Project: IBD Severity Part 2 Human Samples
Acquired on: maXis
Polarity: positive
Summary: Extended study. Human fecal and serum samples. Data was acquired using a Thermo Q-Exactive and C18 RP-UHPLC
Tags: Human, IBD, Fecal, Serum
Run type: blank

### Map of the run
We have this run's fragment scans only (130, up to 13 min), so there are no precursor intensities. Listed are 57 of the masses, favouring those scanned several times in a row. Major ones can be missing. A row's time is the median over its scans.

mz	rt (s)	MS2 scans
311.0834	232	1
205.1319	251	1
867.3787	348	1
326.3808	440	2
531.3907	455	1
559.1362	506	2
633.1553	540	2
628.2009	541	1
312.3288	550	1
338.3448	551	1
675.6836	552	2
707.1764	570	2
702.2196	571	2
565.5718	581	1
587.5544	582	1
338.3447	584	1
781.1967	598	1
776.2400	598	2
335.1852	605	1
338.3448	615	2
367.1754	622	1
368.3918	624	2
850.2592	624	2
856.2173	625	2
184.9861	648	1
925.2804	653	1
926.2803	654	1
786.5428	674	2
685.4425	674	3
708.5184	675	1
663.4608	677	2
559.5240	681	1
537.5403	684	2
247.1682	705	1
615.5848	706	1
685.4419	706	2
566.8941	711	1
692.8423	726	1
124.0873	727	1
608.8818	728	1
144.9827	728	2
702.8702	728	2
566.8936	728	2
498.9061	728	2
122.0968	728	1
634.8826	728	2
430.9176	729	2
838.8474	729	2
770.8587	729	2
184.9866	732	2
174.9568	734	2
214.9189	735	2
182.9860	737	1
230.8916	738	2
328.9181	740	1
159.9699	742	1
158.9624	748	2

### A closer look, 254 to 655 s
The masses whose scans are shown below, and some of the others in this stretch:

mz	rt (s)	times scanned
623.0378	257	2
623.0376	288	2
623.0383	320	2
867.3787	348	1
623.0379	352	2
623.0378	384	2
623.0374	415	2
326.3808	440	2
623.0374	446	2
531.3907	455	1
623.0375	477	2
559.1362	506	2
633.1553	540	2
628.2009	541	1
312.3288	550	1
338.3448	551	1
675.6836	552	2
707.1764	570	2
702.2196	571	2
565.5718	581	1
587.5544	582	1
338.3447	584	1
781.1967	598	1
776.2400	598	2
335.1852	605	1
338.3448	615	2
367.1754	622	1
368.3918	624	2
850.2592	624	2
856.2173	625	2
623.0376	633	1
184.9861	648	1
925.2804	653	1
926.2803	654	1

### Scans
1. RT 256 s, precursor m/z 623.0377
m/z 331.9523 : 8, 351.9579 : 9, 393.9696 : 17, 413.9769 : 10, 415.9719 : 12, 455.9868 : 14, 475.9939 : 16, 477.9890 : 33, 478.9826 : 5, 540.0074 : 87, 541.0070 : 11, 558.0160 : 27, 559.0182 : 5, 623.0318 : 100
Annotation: Likely inorganic or metal-containing ion. Estimated probability 0.80.

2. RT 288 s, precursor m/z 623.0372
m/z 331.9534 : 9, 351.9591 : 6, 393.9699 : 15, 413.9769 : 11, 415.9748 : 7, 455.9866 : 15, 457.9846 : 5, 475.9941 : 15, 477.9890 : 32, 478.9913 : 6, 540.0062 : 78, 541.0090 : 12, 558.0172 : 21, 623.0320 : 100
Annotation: Likely inorganic or metal-containing ion. This scan alone may not settle the call. Estimated probability 0.77.

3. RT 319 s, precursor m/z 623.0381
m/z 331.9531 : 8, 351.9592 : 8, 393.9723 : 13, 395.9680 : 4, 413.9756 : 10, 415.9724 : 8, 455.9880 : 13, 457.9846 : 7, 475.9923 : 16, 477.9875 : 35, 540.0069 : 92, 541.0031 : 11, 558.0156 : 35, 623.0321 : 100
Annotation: Likely inorganic or metal-containing ion. This scan alone may not settle the call. Estimated probability 0.77.

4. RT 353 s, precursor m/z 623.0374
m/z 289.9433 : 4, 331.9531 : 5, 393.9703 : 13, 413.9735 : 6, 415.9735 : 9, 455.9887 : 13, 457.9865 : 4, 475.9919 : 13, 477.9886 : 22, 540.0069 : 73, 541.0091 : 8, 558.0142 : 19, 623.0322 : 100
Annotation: Likely inorganic or metal-containing ion. This scan alone may not settle the call. Estimated probability 0.77.

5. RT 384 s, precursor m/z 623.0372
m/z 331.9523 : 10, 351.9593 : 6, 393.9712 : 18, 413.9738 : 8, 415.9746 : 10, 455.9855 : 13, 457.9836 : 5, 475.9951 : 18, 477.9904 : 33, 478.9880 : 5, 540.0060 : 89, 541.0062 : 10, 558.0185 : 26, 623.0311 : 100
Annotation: Likely inorganic or metal-containing ion. This scan alone may not settle the call. Estimated probability 0.78.

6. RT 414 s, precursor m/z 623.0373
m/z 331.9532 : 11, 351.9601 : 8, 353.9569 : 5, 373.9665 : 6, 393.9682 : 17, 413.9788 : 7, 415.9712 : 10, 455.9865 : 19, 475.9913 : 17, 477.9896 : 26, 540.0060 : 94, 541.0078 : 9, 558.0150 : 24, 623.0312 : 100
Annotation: Likely inorganic or metal-containing ion. This scan alone may not settle the call. Estimated probability 0.78.

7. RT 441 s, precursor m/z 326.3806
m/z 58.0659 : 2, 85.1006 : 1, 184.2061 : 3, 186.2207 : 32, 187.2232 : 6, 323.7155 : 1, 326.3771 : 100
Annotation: [M]+ of C22H48N; a weak lead is Didecyl-dimethylammonium, CCCCCCCCCC[N+](C)(C)CCCCCCCCCC or something close to it. This scan alone may not settle the call. Estimated probability 0.55.
Fragment ions: 58.0659 C3H8N+ | 85.1006 C6H13+ | 184.2061 C12H26N+ | 186.2207 C12H28N+ | 326.3771 C22H48N+ precursor
Structure candidates for C22H48N [M]+, most likely first: Didecyl-dimethylammonium, CCCCCCCCCC[N+](C)(C)CCCCCCCCCC (43%) | other (57%)

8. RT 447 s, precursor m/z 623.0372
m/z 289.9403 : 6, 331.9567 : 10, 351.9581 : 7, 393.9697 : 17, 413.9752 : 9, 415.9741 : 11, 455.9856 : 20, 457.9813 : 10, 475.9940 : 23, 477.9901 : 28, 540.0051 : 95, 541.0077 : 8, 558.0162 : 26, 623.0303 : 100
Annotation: Likely inorganic or metal-containing ion. This scan alone may not settle the call. Estimated probability 0.77.

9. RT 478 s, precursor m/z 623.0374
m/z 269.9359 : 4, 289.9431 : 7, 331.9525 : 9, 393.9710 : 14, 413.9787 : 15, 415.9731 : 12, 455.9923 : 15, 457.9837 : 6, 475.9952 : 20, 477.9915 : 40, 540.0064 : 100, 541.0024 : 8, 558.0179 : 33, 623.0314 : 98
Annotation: Likely inorganic or metal-containing ion. This scan alone may not settle the call. Estimated probability 0.78.

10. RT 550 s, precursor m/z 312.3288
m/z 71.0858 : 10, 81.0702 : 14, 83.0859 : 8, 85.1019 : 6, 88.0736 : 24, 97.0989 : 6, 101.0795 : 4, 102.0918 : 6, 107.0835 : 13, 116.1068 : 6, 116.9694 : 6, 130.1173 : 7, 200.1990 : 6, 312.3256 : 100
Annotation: Ion formula probably C20H42NO+. Estimated probability 0.66.
Fragment ions: 71.0858 C5H11+ | 81.0702 C6H9+ | 83.0859 C6H11+ | 85.1019 C6H13+ | 88.0736 C4H10NO+ | 97.0989 C7H13+ | 102.0918 C5H12NO+ | 107.0835 C8H11+ | 116.1068 C6H14NO+ | 200.1990 C12H26NO+ | 312.3256 C20H42NO+ precursor
Structure candidates for C20H41NO [M+H]+, most likely first: Icosanamide, CCCCCCCCCCCCCCCCCCCC(N)=O (22%) | other (78%)

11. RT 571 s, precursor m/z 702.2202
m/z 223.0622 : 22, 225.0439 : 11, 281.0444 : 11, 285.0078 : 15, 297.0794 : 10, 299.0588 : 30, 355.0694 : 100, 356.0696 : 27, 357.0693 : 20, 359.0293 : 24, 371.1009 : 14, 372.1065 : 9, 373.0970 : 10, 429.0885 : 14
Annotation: Likely siloxane background ion. Estimated probability 0.95.

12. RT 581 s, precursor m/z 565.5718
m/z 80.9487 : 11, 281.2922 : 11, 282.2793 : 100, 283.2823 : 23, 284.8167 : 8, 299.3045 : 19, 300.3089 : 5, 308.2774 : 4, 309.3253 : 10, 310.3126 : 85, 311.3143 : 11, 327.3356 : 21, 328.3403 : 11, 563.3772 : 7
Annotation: [M+H]+ of C36H72N2O2; probably N-[2-(hexadecanoylamino)ethyl]octadecanamide, CCCCCCCCCCCCCCCCCC(=O)NCCNC(=O)CCCCCCCCCCCCCCC or a near isomer. Estimated probability 0.73. Likely class: Fatty Acyls.
Fragment ions: 281.2922 C18H37N2+ | 282.2793 C18H36NO+ | 299.3045 C18H39N2O+ | 309.3253 C20H41N2+ | 327.3356 C20H43N2O+

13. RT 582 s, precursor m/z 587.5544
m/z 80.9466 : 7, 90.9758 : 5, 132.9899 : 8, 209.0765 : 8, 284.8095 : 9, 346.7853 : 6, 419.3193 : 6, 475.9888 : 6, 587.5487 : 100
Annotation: Appears at about the same time as scan 12, and the two masses fit one molecule, C36H72N2O2, as [M+H]+ there and [M+Na]+ here. That would make the ion C36H72N2NaO2+.

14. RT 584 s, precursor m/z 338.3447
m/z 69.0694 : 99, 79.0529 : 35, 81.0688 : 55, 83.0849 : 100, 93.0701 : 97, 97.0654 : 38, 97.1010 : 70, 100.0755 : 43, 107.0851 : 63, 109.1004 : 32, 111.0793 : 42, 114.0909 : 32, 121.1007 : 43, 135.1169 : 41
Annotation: Ion C22H44NO+, likely [M+H]+ of C22H43NO; structure open. Estimated probability 0.92.
Fragment ions: 69.0694 C5H9+ | 79.0529 C6H7+ | 81.0688 C6H9+ | 83.0849 C6H11+ | 93.0701 C7H9+ | 97.0654 C6H9O+ | 97.1010 C7H13+ | 100.0755 C5H10NO+ | 107.0851 C8H11+ | 109.1004 C8H13+ | 111.0793 C7H11O+ | 114.0909 C6H12NO+ | 121.1007 C9H13+ | 135.1169 C10H15+

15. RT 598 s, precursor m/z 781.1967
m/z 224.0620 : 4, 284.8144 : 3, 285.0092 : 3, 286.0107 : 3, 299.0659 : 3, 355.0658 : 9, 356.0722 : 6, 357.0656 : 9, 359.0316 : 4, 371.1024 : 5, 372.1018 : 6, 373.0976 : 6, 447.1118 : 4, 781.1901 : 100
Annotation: Likely siloxane background ion. This scan alone may not settle the call. Estimated probability 0.93.

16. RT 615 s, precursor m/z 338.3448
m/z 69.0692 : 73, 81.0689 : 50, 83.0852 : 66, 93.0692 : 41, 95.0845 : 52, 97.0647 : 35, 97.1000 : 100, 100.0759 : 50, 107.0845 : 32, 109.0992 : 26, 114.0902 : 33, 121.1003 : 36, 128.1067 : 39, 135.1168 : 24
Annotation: Probably FA 22:1 amide, C22H43NO, as [M+H]+. Estimated probability 0.82.
Fragment ions: 69.0692 C5H9+ | 81.0689 C6H9+ | 83.0852 C6H11+ | 93.0692 C7H9+ | 95.0845 C7H11+ | 97.0647 C6H9O+ | 97.1000 C7H13+ | 100.0759 C5H10NO+ | 107.0845 C8H11+ | 109.0992 C8H13+ | 114.0902 C6H12NO+ | 121.1003 C9H13+ | 128.1067 C7H14NO+ | 135.1168 C10H15+

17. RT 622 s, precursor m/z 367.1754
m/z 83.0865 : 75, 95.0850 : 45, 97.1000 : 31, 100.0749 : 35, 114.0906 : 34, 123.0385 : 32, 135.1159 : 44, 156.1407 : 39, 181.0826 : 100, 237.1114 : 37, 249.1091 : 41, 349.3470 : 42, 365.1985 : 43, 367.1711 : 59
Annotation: Ion formula probably C19H27O7+. This scan alone may not settle the call.

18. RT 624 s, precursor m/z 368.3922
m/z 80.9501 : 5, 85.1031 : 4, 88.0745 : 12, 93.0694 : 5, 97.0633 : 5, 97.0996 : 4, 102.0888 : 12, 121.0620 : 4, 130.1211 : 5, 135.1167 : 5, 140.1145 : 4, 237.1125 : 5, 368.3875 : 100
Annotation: Ion formula probably C24H50NO+. This scan alone may not settle the call. Estimated probability 0.66.
Fragment ions: 88.0745 C4H10NO+ | 93.0694 C7H9+ | 97.0633 C6H9O+ | 97.0996 C7H13+ | 130.1211 C7H16NO+ | 135.1167 C10H15+ | 368.3875 C24H50NO+ precursor
Structure candidates for C24H49NO [M+H]+, most likely first: 4-icosylmorpholine, CCCCCCCCCCCCCCCCCCCCN1CCOCC1 (34%) | other (66%)

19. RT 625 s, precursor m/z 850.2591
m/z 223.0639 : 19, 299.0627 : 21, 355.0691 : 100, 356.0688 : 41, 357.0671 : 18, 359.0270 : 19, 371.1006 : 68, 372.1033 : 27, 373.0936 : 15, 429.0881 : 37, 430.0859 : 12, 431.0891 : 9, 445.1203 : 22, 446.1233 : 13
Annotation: Likely siloxane background ion. Estimated probability 0.95.

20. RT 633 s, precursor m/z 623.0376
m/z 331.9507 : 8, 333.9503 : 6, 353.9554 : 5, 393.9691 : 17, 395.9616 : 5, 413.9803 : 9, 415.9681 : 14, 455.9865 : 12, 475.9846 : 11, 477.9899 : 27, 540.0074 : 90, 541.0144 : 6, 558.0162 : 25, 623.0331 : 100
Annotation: Likely inorganic or metal-containing ion. This scan alone may not settle the call. Estimated probability 0.77.

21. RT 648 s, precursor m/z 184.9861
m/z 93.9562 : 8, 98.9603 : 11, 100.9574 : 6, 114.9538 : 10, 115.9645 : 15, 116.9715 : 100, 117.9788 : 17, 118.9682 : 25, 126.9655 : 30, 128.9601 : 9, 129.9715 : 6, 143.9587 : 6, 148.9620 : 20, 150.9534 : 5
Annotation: Likely inorganic or metal-containing ion. Estimated probability 0.80.

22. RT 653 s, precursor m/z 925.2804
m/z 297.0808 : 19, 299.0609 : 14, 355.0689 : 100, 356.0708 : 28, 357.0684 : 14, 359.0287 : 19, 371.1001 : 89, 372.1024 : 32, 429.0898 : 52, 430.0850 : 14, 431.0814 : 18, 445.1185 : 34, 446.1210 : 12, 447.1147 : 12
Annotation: Likely siloxane background ion. Estimated probability 0.95.

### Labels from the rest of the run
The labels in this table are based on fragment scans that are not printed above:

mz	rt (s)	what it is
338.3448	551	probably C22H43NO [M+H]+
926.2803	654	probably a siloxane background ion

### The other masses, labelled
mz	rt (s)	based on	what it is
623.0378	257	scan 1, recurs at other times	probably an inorganic or metal-containing ion (perhaps background, or a peak's tail)
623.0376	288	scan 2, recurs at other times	probably an inorganic or metal-containing ion (perhaps background, or a peak's tail)
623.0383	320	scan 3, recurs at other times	probably an inorganic or metal-containing ion (perhaps background, or a peak's tail)
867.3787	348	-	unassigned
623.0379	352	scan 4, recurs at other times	probably an inorganic or metal-containing ion (perhaps background, or a peak's tail)
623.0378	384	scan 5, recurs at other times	probably an inorganic or metal-containing ion (perhaps background, or a peak's tail)
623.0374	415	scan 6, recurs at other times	probably an inorganic or metal-containing ion (perhaps background, or a peak's tail)
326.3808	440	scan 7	tentatively Didecyl-dimethylammonium or an isomer, C22H48N [M]+, usually a lab contaminant
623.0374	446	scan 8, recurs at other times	probably an inorganic or metal-containing ion (perhaps background, or a peak's tail)
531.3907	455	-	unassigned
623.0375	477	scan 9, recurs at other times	probably an inorganic or metal-containing ion (perhaps background, or a peak's tail)
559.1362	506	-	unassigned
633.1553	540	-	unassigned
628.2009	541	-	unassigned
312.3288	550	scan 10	tentatively C20H42NO+
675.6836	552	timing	probably [2M+H]+ of the molecule that gives 338.3448 (C22H43NO)
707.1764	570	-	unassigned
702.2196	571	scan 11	probably a siloxane background ion
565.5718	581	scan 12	likely N-[2-(hexadecanoylamino)ethyl]octadecanamide or an isomer, C36H72N2O2 [M+H]+, usually a lab contaminant
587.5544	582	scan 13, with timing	probably [M+Na]+ of the molecule that gives 565.5718 (likely N-[2-(hexadecanoylamino)ethyl]octadecanamide or an isomer), usually a lab contaminant
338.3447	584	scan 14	probably C22H43NO [M+H]+
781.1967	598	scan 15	probably a siloxane background ion
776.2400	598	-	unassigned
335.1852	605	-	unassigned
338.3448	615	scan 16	likely FA 22:1 amide, C22H43NO [M+H]+, usually a lab contaminant
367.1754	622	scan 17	tentatively C19H27O7+
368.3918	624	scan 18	tentatively C24H50NO+
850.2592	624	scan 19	probably a siloxane background ion
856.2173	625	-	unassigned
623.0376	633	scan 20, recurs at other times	probably an inorganic or metal-containing ion (perhaps background, or a peak's tail)
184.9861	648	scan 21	probably an inorganic or metal-containing ion
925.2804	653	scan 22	probably a siloxane background ion

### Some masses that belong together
- At 551 s, 2 masses probably come from one molecule, C22H43NO: 338.3448 [M+H]+ and 675.6836 [2M+H]+.
- At 581 s, 2 masses probably come from one molecule, likely N-[2-(hexadecanoylamino)ethyl]octadecanamide or an isomer (C36H72N2O2), usually a lab contaminant: 565.5718 [M+H]+ and 587.5544 [M+Na]+.